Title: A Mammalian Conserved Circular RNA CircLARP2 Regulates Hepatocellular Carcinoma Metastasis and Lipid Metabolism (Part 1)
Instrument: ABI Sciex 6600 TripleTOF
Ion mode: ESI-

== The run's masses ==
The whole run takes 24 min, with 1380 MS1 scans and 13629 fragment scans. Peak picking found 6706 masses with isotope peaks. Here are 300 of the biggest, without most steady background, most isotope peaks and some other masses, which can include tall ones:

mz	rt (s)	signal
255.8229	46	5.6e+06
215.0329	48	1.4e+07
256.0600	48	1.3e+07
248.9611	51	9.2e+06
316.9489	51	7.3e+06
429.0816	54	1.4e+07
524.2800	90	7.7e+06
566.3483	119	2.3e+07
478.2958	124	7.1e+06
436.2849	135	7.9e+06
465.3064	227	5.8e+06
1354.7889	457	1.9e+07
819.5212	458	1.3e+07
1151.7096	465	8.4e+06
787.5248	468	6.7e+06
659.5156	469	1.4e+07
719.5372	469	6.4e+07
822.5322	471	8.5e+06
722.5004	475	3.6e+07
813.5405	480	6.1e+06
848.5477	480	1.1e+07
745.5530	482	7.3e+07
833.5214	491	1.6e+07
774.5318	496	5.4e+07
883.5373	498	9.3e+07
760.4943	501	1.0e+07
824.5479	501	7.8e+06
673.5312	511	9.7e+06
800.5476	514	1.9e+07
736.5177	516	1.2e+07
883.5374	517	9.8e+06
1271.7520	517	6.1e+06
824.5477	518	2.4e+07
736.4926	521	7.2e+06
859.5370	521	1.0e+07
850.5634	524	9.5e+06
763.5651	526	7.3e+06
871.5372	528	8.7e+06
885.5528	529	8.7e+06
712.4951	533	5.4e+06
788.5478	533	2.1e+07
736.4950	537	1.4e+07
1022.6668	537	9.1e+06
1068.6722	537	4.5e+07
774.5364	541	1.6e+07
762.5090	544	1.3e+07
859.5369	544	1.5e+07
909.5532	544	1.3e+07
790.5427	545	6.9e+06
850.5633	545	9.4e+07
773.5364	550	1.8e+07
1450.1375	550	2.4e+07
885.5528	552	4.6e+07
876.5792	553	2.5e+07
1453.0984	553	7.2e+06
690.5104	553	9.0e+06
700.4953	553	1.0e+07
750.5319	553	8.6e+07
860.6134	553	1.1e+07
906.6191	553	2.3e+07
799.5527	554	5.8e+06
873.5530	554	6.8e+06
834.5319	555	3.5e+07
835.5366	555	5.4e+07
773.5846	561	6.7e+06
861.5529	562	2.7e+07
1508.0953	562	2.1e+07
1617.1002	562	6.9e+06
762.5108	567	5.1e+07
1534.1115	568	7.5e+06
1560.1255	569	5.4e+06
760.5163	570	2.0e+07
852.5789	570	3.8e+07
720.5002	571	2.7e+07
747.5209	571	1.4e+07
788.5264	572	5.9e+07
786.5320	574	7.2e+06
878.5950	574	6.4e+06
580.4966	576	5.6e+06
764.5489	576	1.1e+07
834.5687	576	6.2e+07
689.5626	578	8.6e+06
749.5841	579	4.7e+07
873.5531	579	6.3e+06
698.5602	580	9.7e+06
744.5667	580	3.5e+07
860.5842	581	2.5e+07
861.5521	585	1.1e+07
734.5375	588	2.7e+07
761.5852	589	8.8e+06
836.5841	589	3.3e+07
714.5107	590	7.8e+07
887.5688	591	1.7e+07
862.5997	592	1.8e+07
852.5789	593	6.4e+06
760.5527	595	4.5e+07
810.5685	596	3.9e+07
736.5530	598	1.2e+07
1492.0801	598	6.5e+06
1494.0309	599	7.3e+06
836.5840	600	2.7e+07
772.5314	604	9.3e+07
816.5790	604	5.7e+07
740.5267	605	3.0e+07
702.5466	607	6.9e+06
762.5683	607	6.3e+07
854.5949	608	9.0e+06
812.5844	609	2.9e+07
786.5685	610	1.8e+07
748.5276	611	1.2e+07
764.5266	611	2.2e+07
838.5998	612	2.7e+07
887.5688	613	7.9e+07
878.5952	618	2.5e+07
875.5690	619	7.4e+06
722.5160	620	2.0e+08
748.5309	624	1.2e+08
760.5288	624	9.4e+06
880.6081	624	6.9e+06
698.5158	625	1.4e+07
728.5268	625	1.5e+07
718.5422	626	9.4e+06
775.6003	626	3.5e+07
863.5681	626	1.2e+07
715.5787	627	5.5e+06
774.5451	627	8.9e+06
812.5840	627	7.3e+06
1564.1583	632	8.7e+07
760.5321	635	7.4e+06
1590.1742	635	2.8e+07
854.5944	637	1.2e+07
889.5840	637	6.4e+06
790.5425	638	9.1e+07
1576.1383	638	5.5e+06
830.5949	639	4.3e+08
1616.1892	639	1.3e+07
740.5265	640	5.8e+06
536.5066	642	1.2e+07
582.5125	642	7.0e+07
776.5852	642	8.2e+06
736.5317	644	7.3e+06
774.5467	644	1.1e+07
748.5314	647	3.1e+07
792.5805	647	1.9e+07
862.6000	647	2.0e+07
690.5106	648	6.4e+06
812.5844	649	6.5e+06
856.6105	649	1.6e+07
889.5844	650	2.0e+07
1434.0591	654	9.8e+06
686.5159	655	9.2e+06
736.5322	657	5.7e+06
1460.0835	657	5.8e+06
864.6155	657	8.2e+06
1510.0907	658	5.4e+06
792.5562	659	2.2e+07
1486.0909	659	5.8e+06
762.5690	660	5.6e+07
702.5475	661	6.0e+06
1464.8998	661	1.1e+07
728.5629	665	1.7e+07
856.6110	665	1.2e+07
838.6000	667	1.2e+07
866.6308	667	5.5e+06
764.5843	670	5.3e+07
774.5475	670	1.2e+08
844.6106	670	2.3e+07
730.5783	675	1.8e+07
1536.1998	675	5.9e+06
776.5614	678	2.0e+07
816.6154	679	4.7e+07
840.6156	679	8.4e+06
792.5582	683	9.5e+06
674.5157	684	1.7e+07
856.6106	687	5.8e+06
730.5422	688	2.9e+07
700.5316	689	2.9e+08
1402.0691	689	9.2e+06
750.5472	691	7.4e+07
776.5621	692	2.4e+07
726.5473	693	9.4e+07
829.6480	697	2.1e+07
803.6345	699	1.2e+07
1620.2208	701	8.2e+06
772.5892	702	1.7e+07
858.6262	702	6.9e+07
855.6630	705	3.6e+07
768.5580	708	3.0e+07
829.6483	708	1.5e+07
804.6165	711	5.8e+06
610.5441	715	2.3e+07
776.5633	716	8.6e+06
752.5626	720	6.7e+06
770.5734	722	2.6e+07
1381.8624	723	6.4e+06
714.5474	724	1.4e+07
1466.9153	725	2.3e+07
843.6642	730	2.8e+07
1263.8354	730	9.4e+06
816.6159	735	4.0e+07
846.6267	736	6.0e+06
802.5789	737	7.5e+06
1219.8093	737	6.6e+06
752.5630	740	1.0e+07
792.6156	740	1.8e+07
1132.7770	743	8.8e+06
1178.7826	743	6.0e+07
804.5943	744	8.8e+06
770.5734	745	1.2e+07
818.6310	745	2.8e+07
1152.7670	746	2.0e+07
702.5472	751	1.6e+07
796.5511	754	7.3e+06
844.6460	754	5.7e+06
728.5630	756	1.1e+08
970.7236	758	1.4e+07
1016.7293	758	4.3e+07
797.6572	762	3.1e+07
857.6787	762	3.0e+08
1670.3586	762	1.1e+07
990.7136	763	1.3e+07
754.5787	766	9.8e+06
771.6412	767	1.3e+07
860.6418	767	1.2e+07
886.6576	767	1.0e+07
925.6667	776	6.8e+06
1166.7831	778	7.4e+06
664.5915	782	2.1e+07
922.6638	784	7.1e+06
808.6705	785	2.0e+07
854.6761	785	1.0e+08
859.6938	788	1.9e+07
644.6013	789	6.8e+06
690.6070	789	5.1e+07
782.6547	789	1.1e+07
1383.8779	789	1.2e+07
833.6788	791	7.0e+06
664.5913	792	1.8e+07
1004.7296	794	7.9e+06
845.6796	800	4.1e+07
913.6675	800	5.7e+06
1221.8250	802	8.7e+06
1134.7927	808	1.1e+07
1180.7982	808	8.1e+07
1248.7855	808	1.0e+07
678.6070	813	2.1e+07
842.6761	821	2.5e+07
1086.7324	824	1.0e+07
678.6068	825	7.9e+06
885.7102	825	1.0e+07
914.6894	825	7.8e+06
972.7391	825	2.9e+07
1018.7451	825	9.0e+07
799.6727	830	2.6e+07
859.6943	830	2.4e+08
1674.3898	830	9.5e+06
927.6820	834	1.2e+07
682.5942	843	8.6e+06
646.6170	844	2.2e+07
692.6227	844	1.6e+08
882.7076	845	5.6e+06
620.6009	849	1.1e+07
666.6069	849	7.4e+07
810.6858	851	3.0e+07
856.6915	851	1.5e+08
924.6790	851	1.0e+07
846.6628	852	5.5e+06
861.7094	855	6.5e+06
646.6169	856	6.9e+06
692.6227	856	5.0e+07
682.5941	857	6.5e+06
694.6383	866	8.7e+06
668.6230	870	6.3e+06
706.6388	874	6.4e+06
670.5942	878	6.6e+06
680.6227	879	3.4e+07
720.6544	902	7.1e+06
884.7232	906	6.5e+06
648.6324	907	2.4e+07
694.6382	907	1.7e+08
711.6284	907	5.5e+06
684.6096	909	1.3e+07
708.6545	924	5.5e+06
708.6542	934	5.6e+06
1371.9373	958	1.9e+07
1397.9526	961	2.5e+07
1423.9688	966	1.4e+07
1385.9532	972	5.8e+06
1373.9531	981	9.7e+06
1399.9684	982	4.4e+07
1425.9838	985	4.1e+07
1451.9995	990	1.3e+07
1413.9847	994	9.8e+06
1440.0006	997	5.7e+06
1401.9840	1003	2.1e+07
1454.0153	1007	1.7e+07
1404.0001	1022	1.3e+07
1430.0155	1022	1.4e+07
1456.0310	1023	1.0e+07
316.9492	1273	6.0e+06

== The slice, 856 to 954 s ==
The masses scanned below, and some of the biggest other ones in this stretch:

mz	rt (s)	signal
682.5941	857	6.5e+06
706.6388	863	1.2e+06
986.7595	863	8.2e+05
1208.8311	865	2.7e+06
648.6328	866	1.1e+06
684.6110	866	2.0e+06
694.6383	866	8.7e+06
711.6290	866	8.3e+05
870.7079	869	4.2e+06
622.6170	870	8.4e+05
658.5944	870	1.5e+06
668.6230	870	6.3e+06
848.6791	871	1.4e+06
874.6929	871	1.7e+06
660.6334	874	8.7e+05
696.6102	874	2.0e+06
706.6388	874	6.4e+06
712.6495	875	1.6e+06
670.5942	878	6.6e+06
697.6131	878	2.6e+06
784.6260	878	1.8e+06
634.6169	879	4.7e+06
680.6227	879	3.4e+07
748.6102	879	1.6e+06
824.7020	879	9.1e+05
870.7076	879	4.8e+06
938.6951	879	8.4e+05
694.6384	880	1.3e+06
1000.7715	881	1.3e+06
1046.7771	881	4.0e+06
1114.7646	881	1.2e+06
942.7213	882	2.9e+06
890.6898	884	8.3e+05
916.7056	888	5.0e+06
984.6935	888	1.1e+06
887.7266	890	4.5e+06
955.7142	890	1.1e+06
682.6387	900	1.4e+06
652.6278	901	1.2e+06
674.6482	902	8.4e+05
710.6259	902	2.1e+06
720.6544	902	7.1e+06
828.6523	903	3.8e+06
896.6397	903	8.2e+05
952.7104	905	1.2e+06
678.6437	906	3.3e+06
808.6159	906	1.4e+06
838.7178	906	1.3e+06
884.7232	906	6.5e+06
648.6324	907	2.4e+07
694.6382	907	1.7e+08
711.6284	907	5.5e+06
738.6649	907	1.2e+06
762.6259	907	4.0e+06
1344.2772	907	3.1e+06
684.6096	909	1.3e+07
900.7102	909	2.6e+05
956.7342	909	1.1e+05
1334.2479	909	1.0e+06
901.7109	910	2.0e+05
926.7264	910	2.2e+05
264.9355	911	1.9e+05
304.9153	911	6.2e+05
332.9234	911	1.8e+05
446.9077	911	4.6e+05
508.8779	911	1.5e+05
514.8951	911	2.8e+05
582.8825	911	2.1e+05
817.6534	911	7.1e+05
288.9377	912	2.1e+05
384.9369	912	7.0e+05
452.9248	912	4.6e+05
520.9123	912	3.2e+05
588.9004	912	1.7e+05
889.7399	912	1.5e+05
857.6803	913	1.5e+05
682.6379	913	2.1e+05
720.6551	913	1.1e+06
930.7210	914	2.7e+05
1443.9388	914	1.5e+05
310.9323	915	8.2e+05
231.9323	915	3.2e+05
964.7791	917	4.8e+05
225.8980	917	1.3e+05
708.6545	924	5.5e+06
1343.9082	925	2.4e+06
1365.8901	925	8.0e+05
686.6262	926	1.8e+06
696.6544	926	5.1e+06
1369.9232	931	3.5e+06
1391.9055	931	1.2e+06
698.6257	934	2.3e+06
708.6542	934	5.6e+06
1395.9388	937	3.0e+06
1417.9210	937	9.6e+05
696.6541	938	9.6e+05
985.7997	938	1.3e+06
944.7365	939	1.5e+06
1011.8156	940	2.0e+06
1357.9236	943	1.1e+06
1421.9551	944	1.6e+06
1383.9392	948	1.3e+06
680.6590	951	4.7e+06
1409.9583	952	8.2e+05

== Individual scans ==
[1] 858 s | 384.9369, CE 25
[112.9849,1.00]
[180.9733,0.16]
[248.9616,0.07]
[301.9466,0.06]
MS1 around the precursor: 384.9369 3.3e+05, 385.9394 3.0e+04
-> Probably not a sample metabolite as such: salt cluster ion, C6O6F9Na2-. Confidence 0.96.

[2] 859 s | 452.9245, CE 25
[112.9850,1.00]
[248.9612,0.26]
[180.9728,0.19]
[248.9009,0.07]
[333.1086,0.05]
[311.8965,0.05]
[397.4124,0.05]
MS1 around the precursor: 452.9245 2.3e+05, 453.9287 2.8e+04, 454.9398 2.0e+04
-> Likely inorganic or metal-containing ion. Confidence 0.80.

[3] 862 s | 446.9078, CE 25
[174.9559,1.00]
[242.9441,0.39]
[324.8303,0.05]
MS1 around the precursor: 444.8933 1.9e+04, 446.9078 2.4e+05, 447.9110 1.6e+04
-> Likely inorganic or metal-containing ion. Confidence 0.65.

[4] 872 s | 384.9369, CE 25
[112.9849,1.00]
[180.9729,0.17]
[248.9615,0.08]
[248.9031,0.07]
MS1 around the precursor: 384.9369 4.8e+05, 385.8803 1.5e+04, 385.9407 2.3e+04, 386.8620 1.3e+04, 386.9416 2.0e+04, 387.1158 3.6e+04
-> Probably not a sample metabolite as such: salt cluster ion, C6O6F9Na2-. Confidence 0.96.

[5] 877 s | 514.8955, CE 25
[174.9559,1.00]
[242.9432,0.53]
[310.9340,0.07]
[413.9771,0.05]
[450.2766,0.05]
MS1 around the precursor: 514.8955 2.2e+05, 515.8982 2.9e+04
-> Likely inorganic or metal-containing ion. Confidence 0.80.

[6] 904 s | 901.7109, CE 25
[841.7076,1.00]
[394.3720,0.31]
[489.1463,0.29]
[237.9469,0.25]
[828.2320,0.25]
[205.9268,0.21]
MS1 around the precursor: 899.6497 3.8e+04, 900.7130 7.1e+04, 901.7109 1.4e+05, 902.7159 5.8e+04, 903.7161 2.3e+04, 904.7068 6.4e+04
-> The ion is C51H99NO9P-. The selected precursor is its M+1 isotope peak.

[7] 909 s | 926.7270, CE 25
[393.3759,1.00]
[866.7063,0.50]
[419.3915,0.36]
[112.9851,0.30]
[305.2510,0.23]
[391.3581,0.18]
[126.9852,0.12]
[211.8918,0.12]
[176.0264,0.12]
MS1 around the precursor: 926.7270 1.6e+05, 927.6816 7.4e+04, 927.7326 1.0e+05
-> Tentatively the lipid PC O-44:3 (C52H100NO7P, [M+HCOO]-). Confidence 0.61.
Annotated peaks:
m/z 866.7063 C51H97NO7P- loss of C2H4O2
m/z 419.3915 C28H51O2-
m/z 393.3759 C26H49O2-

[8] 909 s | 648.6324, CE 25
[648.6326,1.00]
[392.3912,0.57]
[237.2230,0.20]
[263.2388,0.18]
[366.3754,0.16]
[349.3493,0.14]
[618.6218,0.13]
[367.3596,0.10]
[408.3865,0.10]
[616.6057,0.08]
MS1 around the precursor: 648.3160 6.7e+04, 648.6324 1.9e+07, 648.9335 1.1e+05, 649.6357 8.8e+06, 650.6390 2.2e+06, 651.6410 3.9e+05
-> [M-H]- of Cer 42:1;O2, C42H83NO3; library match, given at the level the spectrum supports.
Annotated peaks:
m/z 648.6326 C42H82NO3- (precursor)
m/z 408.3865 C26H50NO2-
m/z 392.3912 C26H50NO-
m/z 367.3596 C24H47O2-
m/z 366.3754 C24H48NO-
m/z 349.3493 C24H45O-
m/z 263.2388 C18H31O-
m/z 237.2230 C16H29O-

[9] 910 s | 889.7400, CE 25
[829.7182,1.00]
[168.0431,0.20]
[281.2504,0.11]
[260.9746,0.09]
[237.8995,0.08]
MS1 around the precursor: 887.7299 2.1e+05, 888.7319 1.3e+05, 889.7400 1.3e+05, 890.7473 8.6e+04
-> Fragments are those of a sphingomyelin. Mass fits SM 44:0;O2, C49H101N2O6P, as [M+HCOO]-. Sum composition; the individual chains are not resolved.
Annotated peaks:
m/z 829.7182 C48H98N2O6P- loss of C2H4O2
m/z 281.2504 C18H33O2-
m/z 168.0431 C4H11NO4P-

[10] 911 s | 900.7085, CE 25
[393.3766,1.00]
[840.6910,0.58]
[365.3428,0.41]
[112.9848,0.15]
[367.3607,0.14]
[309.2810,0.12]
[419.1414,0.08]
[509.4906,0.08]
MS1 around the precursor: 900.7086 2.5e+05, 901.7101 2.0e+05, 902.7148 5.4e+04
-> The ion is C51H99NO9P-.

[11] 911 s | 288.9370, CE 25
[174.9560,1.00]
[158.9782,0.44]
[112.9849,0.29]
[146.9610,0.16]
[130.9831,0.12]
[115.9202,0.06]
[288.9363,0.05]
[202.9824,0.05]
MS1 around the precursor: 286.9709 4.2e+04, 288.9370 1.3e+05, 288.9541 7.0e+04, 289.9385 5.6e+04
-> Likely inorganic or metal-containing ion. Confidence 0.80.

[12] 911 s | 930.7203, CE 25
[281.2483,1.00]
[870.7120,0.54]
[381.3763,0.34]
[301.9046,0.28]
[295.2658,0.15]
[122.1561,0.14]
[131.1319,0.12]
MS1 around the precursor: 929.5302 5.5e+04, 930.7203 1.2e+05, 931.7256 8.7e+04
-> The ion is C52H101NO10P-.

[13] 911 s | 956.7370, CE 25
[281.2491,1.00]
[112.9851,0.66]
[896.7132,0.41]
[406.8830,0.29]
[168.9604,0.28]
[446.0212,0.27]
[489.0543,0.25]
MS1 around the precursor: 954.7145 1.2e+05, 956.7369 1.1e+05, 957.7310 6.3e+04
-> Tentative composition C54H103NO10P-.

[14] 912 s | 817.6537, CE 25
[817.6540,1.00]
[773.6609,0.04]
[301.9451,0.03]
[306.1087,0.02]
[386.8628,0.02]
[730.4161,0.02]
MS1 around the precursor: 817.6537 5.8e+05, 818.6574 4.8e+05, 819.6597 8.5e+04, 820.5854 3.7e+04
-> Tentative composition C57H85O3-.

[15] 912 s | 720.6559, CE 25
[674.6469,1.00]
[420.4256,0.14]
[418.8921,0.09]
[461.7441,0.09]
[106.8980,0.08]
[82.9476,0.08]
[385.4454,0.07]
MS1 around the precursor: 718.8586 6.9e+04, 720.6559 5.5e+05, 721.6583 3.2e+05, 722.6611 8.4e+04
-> Tentative composition C45H86NO5-. This scan alone may not settle the call. Confidence 0.82.
Annotated peaks:
m/z 674.6469 C44H84NO3- loss of CH2O2

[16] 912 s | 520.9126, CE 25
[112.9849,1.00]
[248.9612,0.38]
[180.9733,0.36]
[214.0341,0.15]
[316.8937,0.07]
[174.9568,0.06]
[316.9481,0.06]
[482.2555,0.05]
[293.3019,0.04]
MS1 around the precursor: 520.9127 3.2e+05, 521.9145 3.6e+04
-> Likely inorganic or metal-containing ion. Confidence 0.80.

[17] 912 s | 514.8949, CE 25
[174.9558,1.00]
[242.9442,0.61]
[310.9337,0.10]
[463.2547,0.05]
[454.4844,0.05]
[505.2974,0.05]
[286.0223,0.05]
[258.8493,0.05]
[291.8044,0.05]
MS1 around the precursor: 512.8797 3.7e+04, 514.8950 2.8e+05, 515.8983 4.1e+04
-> Likely inorganic or metal-containing ion. Confidence 0.80.

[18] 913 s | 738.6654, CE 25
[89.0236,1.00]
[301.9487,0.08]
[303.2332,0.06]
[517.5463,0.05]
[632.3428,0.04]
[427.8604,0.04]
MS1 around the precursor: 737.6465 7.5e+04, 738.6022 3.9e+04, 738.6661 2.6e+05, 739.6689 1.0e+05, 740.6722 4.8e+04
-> Tentative composition C45H88NO6-. This ion alone may not settle the call.

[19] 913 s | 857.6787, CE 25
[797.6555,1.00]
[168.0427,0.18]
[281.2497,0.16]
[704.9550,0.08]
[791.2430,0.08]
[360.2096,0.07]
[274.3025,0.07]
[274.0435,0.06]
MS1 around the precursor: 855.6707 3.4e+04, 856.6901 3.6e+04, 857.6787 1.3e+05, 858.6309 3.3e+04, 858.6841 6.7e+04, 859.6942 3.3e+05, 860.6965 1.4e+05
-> SM 42:2;O2, C47H93N2O6P, [M+HCOO]-; sphingomyelin by its class-specific fragments.
Annotated peaks:
m/z 797.6555 C46H90N2O6P- loss of C2H4O2
m/z 281.2497 C18H33O2-
m/z 168.0427 C4H11NO4P-

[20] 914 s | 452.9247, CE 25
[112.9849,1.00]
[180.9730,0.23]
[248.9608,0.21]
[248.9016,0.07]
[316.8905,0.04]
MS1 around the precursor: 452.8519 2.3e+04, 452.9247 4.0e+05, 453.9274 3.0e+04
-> Likely inorganic or metal-containing ion. Confidence 0.80.

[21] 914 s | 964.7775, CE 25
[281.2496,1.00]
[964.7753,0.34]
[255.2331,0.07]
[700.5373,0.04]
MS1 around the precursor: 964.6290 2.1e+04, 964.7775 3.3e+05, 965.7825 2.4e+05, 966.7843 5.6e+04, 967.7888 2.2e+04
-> Tentative composition C57H107NO8P-. Confidence 0.54.
Annotated peaks:
m/z 964.7753 C57H107NO8P- (precursor)
m/z 281.2496 C18H33O2-
m/z 255.2331 C16H31O2-

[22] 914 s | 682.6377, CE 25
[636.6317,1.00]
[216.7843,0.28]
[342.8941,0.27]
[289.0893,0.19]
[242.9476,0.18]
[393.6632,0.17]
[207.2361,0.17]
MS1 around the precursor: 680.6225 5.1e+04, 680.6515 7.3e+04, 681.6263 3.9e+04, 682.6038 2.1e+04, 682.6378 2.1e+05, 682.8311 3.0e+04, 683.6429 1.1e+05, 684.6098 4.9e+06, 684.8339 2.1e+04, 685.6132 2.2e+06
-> The ion is C42H84NO5-.

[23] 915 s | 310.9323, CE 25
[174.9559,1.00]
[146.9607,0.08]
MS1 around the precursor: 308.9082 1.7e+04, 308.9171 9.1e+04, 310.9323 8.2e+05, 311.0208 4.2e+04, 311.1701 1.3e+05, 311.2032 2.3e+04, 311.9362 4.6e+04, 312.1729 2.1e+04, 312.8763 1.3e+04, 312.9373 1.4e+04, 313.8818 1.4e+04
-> Likely inorganic or metal-containing ion. Confidence 0.80.

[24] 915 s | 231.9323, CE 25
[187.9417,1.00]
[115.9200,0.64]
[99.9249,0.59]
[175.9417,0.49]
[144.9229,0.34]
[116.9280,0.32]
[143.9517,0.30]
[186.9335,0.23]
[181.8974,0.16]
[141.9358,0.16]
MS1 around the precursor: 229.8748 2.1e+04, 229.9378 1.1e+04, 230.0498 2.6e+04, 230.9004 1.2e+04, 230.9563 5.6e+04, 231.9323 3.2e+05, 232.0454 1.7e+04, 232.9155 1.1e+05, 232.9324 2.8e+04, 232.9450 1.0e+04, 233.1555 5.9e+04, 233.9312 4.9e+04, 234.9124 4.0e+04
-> Likely inorganic or metal-containing ion. Confidence 0.80.

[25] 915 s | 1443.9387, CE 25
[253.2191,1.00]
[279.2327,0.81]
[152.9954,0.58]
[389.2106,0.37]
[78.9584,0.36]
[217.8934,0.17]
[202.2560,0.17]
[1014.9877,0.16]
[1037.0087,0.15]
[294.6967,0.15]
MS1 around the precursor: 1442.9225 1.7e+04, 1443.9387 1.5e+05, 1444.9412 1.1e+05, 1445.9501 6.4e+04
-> Tentative composition C81H137O17P2-.

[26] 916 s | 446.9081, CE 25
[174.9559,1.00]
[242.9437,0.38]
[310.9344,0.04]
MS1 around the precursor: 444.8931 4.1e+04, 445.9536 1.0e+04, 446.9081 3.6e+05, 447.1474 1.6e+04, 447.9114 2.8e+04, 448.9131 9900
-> Likely inorganic or metal-containing ion. Confidence 0.80.

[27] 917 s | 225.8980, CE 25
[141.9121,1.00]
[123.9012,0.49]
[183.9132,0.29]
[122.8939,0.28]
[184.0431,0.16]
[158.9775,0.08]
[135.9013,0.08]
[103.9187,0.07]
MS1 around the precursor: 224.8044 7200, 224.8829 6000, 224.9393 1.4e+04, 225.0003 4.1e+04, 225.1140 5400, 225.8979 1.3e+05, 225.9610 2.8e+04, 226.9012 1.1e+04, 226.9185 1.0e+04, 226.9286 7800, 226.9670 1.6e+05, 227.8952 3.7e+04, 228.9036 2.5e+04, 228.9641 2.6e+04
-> Likely inorganic or metal-containing ion. Confidence 0.80.

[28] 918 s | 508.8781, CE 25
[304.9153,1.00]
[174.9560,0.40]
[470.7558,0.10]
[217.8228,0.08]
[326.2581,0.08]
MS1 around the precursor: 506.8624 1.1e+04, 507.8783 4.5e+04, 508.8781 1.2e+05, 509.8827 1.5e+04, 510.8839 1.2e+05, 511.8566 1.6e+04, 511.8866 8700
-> Likely inorganic or metal-containing ion. Confidence 0.65.

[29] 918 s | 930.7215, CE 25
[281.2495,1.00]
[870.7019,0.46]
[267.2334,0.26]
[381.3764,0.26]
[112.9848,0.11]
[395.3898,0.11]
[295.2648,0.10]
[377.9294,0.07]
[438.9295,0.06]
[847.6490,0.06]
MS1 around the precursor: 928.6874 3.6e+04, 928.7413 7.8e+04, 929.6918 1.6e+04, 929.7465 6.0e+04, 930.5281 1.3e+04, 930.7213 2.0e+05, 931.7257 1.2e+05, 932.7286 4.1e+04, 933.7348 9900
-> Fragments are those of a phosphatidylcholine. Mass fits PC 43:1, C51H100NO8P, as [M+HCOO]-. Sum composition; the individual chains are not resolved.
Annotated peaks:
m/z 395.3898 C26H51O2-
m/z 295.2648 C19H35O2-
m/z 281.2495 C18H33O2-
m/z 267.2334 C17H31O2-

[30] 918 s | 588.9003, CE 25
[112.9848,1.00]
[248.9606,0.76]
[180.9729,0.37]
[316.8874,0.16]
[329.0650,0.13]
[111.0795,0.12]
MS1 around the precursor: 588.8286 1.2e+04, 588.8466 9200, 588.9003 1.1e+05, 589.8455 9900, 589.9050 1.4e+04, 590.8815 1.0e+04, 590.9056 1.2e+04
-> Likely inorganic or metal-containing ion. Confidence 0.80.

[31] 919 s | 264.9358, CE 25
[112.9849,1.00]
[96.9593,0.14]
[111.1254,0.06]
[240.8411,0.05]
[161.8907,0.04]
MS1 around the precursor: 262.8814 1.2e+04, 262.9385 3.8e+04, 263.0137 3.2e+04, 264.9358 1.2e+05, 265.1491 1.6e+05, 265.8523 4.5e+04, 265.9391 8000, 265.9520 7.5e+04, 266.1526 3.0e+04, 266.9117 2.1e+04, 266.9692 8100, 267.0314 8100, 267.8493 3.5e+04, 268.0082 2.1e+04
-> Likely inorganic or metal-containing ion. Confidence 0.65. The spectrum may be mixed.

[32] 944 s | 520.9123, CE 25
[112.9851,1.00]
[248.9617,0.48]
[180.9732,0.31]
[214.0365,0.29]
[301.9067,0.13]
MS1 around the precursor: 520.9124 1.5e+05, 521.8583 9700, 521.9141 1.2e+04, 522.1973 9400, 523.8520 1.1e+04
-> Likely inorganic or metal-containing ion. Confidence 0.65.

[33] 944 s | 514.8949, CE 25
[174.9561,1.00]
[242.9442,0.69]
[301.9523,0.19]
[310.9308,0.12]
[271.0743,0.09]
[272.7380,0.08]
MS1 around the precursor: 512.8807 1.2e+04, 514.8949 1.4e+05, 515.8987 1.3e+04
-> Likely inorganic or metal-containing ion. Confidence 0.80.

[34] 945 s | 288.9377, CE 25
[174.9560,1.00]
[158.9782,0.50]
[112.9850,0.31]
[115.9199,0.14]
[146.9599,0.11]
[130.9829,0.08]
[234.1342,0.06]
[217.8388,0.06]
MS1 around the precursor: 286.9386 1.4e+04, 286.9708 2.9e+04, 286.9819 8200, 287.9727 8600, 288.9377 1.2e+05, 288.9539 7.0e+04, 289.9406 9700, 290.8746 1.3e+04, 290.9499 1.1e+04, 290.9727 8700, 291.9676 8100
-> Likely inorganic or metal-containing ion. Confidence 0.80.

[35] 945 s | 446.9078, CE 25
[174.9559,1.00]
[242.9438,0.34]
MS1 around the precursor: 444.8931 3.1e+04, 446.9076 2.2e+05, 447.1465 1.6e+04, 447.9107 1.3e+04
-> Likely inorganic or metal-containing ion. This scan alone may not settle the call. Confidence 0.78.

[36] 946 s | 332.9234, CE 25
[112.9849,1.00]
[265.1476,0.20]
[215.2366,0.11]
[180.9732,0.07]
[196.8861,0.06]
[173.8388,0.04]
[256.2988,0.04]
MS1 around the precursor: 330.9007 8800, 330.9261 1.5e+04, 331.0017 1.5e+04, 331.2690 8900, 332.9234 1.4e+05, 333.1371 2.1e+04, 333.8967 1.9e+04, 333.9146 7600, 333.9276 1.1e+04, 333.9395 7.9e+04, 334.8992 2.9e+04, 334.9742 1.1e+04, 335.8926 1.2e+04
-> Likely inorganic or metal-containing ion. This scan alone may not settle the call. Confidence 0.78.

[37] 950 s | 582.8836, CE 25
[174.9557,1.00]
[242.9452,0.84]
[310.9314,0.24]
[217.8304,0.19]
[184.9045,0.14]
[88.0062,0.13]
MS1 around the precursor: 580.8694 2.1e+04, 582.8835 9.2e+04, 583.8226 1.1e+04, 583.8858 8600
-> Likely inorganic or metal-containing ion. Confidence 0.80.

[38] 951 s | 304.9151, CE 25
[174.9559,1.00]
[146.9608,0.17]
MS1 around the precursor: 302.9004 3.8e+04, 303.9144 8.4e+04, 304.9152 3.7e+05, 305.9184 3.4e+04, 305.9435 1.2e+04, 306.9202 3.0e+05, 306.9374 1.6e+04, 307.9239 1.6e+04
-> Likely inorganic or metal-containing ion. Confidence 0.65.

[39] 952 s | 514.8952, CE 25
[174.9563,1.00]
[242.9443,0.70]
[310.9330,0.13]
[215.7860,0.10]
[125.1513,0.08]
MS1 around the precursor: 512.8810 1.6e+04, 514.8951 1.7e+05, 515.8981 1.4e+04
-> Likely inorganic or metal-containing ion. Confidence 0.80.

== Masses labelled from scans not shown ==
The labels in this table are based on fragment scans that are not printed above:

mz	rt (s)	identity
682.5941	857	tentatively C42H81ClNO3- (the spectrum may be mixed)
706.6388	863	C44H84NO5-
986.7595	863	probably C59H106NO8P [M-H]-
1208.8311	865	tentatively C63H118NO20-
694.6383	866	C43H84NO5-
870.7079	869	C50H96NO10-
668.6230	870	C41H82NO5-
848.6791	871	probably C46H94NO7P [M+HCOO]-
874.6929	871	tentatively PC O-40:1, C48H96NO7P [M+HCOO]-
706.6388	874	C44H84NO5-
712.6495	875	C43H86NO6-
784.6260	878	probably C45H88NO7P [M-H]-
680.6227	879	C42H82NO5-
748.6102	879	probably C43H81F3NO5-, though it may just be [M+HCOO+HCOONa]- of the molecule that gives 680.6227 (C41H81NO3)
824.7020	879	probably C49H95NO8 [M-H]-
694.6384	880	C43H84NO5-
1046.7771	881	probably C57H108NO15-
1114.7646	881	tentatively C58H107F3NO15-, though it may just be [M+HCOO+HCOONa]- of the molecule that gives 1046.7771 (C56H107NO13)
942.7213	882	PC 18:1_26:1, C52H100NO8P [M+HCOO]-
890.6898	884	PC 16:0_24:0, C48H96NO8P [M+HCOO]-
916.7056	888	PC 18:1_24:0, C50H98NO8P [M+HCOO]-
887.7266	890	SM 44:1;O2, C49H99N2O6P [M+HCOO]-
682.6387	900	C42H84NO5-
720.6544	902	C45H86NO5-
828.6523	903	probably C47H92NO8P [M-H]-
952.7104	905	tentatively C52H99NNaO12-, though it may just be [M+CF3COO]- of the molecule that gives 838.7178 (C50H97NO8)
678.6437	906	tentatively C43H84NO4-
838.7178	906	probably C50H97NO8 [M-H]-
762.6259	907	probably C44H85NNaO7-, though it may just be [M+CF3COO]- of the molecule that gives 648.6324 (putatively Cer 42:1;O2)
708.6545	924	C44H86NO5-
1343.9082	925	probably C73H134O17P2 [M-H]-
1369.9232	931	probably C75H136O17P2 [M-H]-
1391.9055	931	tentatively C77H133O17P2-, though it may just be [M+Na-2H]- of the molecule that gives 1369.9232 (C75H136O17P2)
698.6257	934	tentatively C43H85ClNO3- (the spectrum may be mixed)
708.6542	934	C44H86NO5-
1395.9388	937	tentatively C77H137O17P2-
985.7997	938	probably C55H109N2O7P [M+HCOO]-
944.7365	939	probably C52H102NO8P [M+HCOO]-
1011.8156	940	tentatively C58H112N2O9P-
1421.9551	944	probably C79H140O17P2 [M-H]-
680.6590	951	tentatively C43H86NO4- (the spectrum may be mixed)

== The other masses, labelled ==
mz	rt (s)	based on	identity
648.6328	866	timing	probably [M-H]- of the molecule that gives 694.6383 (C42H83NO3)
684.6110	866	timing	probably [M+Cl]- of the molecule that gives 694.6383 (C42H83NO3)
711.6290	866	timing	probably [M+NO3]- of the molecule that gives 694.6383 (C42H83NO3)
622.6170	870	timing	probably [M-H]- of the molecule that gives 668.6230 (C40H81NO3)
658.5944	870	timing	probably [M+Cl]- of the molecule that gives 668.6230 (C40H81NO3)
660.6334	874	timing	probably [M-H]- of the molecule that gives 706.6388 (C43H83NO3)
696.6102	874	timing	probably [M+Cl]- of the molecule that gives 706.6388 (C43H83NO3)
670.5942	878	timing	probably [M+Cl]- of the molecule that gives 680.6227 (C41H81NO3)
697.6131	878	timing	probably [M+NO3]- of the molecule that gives 680.6227 (C41H81NO3)
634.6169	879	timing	probably [M-H]- of the molecule that gives 680.6227 (C41H81NO3)
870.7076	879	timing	probably [M+HCOO]- of the molecule that gives 824.7020 (C49H95NO8)
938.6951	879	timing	probably [M+CF3COO]- of the molecule that gives 824.7020 (C49H95NO8)
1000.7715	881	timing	probably [M-H]- of the molecule that gives 1046.7771 (C56H107NO13)
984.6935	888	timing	probably [M+HCOO+HCOONa]- of the molecule that gives 916.7056 (PC 18:1_24:0)
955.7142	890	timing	probably [M+HCOO+HCOONa]- of the molecule that gives 887.7266 (SM 44:1;O2)
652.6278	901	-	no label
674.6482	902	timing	probably [M-H]- of the molecule that gives 720.6544 (C44H85NO3)
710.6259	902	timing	probably [M+Cl]- of the molecule that gives 720.6544 (C44H85NO3)
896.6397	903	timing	probably [M-H+HCOONa]- of the molecule that gives 828.6523 (C47H92NO8P)
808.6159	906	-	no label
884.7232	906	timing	probably [M+HCOO]- of the molecule that gives 838.7178 (C50H97NO8)
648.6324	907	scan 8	putatively Cer 42:1;O2, C42H83NO3 [M-H]-
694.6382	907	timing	probably [M+HCOO]- of the molecule that gives 648.6324 (putatively Cer 42:1;O2)
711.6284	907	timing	probably [M+NO3]- of the molecule that gives 648.6324 (putatively Cer 42:1;O2)
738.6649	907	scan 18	tentatively C45H88NO6-
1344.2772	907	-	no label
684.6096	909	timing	probably [M+Cl]- of the molecule that gives 648.6324 (putatively Cer 42:1;O2)
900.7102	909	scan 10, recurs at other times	probably C51H99NO9P- (perhaps background, or a peak's tail)
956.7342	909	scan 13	tentatively C54H103NO10P-
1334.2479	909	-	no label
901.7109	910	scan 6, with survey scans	probably an isotope peak of 900.7102
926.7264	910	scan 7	tentatively PC O-44:3, C52H100NO7P [M+HCOO]-
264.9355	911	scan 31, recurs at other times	probably an inorganic or metal-containing ion (perhaps background, or a peak's tail)
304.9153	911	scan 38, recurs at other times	probably an inorganic or metal-containing ion (perhaps background, or a peak's tail)
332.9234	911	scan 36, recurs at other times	probably an inorganic or metal-containing ion (perhaps background, or a peak's tail)
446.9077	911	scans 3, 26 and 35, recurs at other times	probably an inorganic or metal-containing ion (perhaps background, or a peak's tail)
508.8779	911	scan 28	probably an inorganic or metal-containing ion
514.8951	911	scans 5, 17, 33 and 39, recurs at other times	probably an inorganic or metal-containing ion (perhaps background, or a peak's tail)
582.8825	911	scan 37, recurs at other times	probably an inorganic or metal-containing ion (perhaps background, or a peak's tail)
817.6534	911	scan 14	tentatively C57H85O3-
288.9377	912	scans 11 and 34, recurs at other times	probably an inorganic or metal-containing ion (perhaps background, or a peak's tail)
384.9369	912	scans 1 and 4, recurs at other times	probably a salt cluster ion (perhaps background, or a peak's tail)
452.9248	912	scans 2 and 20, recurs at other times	probably an inorganic or metal-containing ion (perhaps background, or a peak's tail)
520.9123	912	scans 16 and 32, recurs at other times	probably an inorganic or metal-containing ion (perhaps background, or a peak's tail)
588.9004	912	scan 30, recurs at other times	probably an inorganic or metal-containing ion (perhaps background, or a peak's tail)
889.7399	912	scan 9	SM 44:0;O2, C49H101N2O6P [M+HCOO]-
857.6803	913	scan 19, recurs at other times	SM 42:2;O2, C47H93N2O6P [M+HCOO]- (perhaps background, or a peak's tail)
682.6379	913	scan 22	probably C42H84NO5-
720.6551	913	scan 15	tentatively C45H86NO5-
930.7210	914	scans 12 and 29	PC 43:1, C51H100NO8P [M+HCOO]-
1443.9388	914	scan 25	tentatively C81H137O17P2-
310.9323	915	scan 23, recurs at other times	probably an inorganic or metal-containing ion (perhaps background, or a peak's tail)
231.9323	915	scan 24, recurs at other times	probably an inorganic or metal-containing ion (perhaps background, or a peak's tail)
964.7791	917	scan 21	tentatively C57H107NO8P-
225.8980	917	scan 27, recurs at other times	probably an inorganic or metal-containing ion (perhaps background, or a peak's tail)
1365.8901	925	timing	probably [M+Na-2H]- of the molecule that gives 1343.9082 (C73H134O17P2)
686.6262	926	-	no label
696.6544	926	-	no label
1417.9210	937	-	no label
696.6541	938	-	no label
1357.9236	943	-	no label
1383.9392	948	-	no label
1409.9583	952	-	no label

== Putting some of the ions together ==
- At 866 s, 4 masses probably come from one molecule, C42H83NO3: 694.6383 [M+HCOO]-, 648.6328 [M-H]-, 684.6110 [M+Cl]- and 711.6290 [M+NO3]-.
- At 870 s, 3 masses probably come from one molecule, C40H81NO3: 668.6230 [M+HCOO]-, 622.6170 [M-H]- and 658.5944 [M+Cl]-.
- At 874 s, 3 masses probably come from one molecule, C43H83NO3: 706.6388 [M+HCOO]-, 660.6334 [M-H]- and 696.6102 [M+Cl]-.
- At 879 s, 3 masses probably come from one molecule, C49H95NO8: 824.7020 [M-H]-, 870.7076 [M+HCOO]- and 938.6951 [M+CF3COO]-.
- At 879 s, 4 masses probably come from one molecule, C41H81NO3: 680.6227 [M+HCOO]-, 634.6169 [M-H]-, 670.5942 [M+Cl]- and 697.6131 [M+NO3]-.
- At 881 s, 2 masses probably come from one molecule, C56H107NO13: 1046.7771 [M+HCOO]- and 1000.7715 [M-H]-.
- At 888 s, 2 masses probably come from one molecule, PC 18:1_24:0 (C50H98NO8P): 916.7056 [M+HCOO]- and 984.6935 [M+HCOO+HCOONa]-.
- At 890 s, 2 masses probably come from one molecule, SM 44:1;O2 (C49H99N2O6P): 887.7266 [M+HCOO]- and 955.7142 [M+HCOO+HCOONa]-.
- At 902 s, 3 masses probably come from one molecule, C44H85NO3: 720.6544 [M+HCOO]-, 674.6482 [M-H]- and 710.6259 [M+Cl]-.
- At 903 s, 2 masses probably come from one molecule, C47H92NO8P: 828.6523 [M-H]- and 896.6397 [M-H+HCOONa]-.
- At 906 s, 2 masses probably come from one molecule, C50H97NO8: 838.7178 [M-H]- and 884.7232 [M+HCOO]-.
- At 907 s, 4 masses probably come from one molecule, putatively Cer 42:1;O2 (C42H83NO3): 648.6324 [M-H]-, 694.6382 [M+HCOO]-, 684.6096 [M+Cl]- and 711.6284 [M+NO3]-.
- At 925 s, 2 masses probably come from one molecule, C73H134O17P2: 1343.9082 [M-H]- and 1365.8901 [M+Na-2H]-.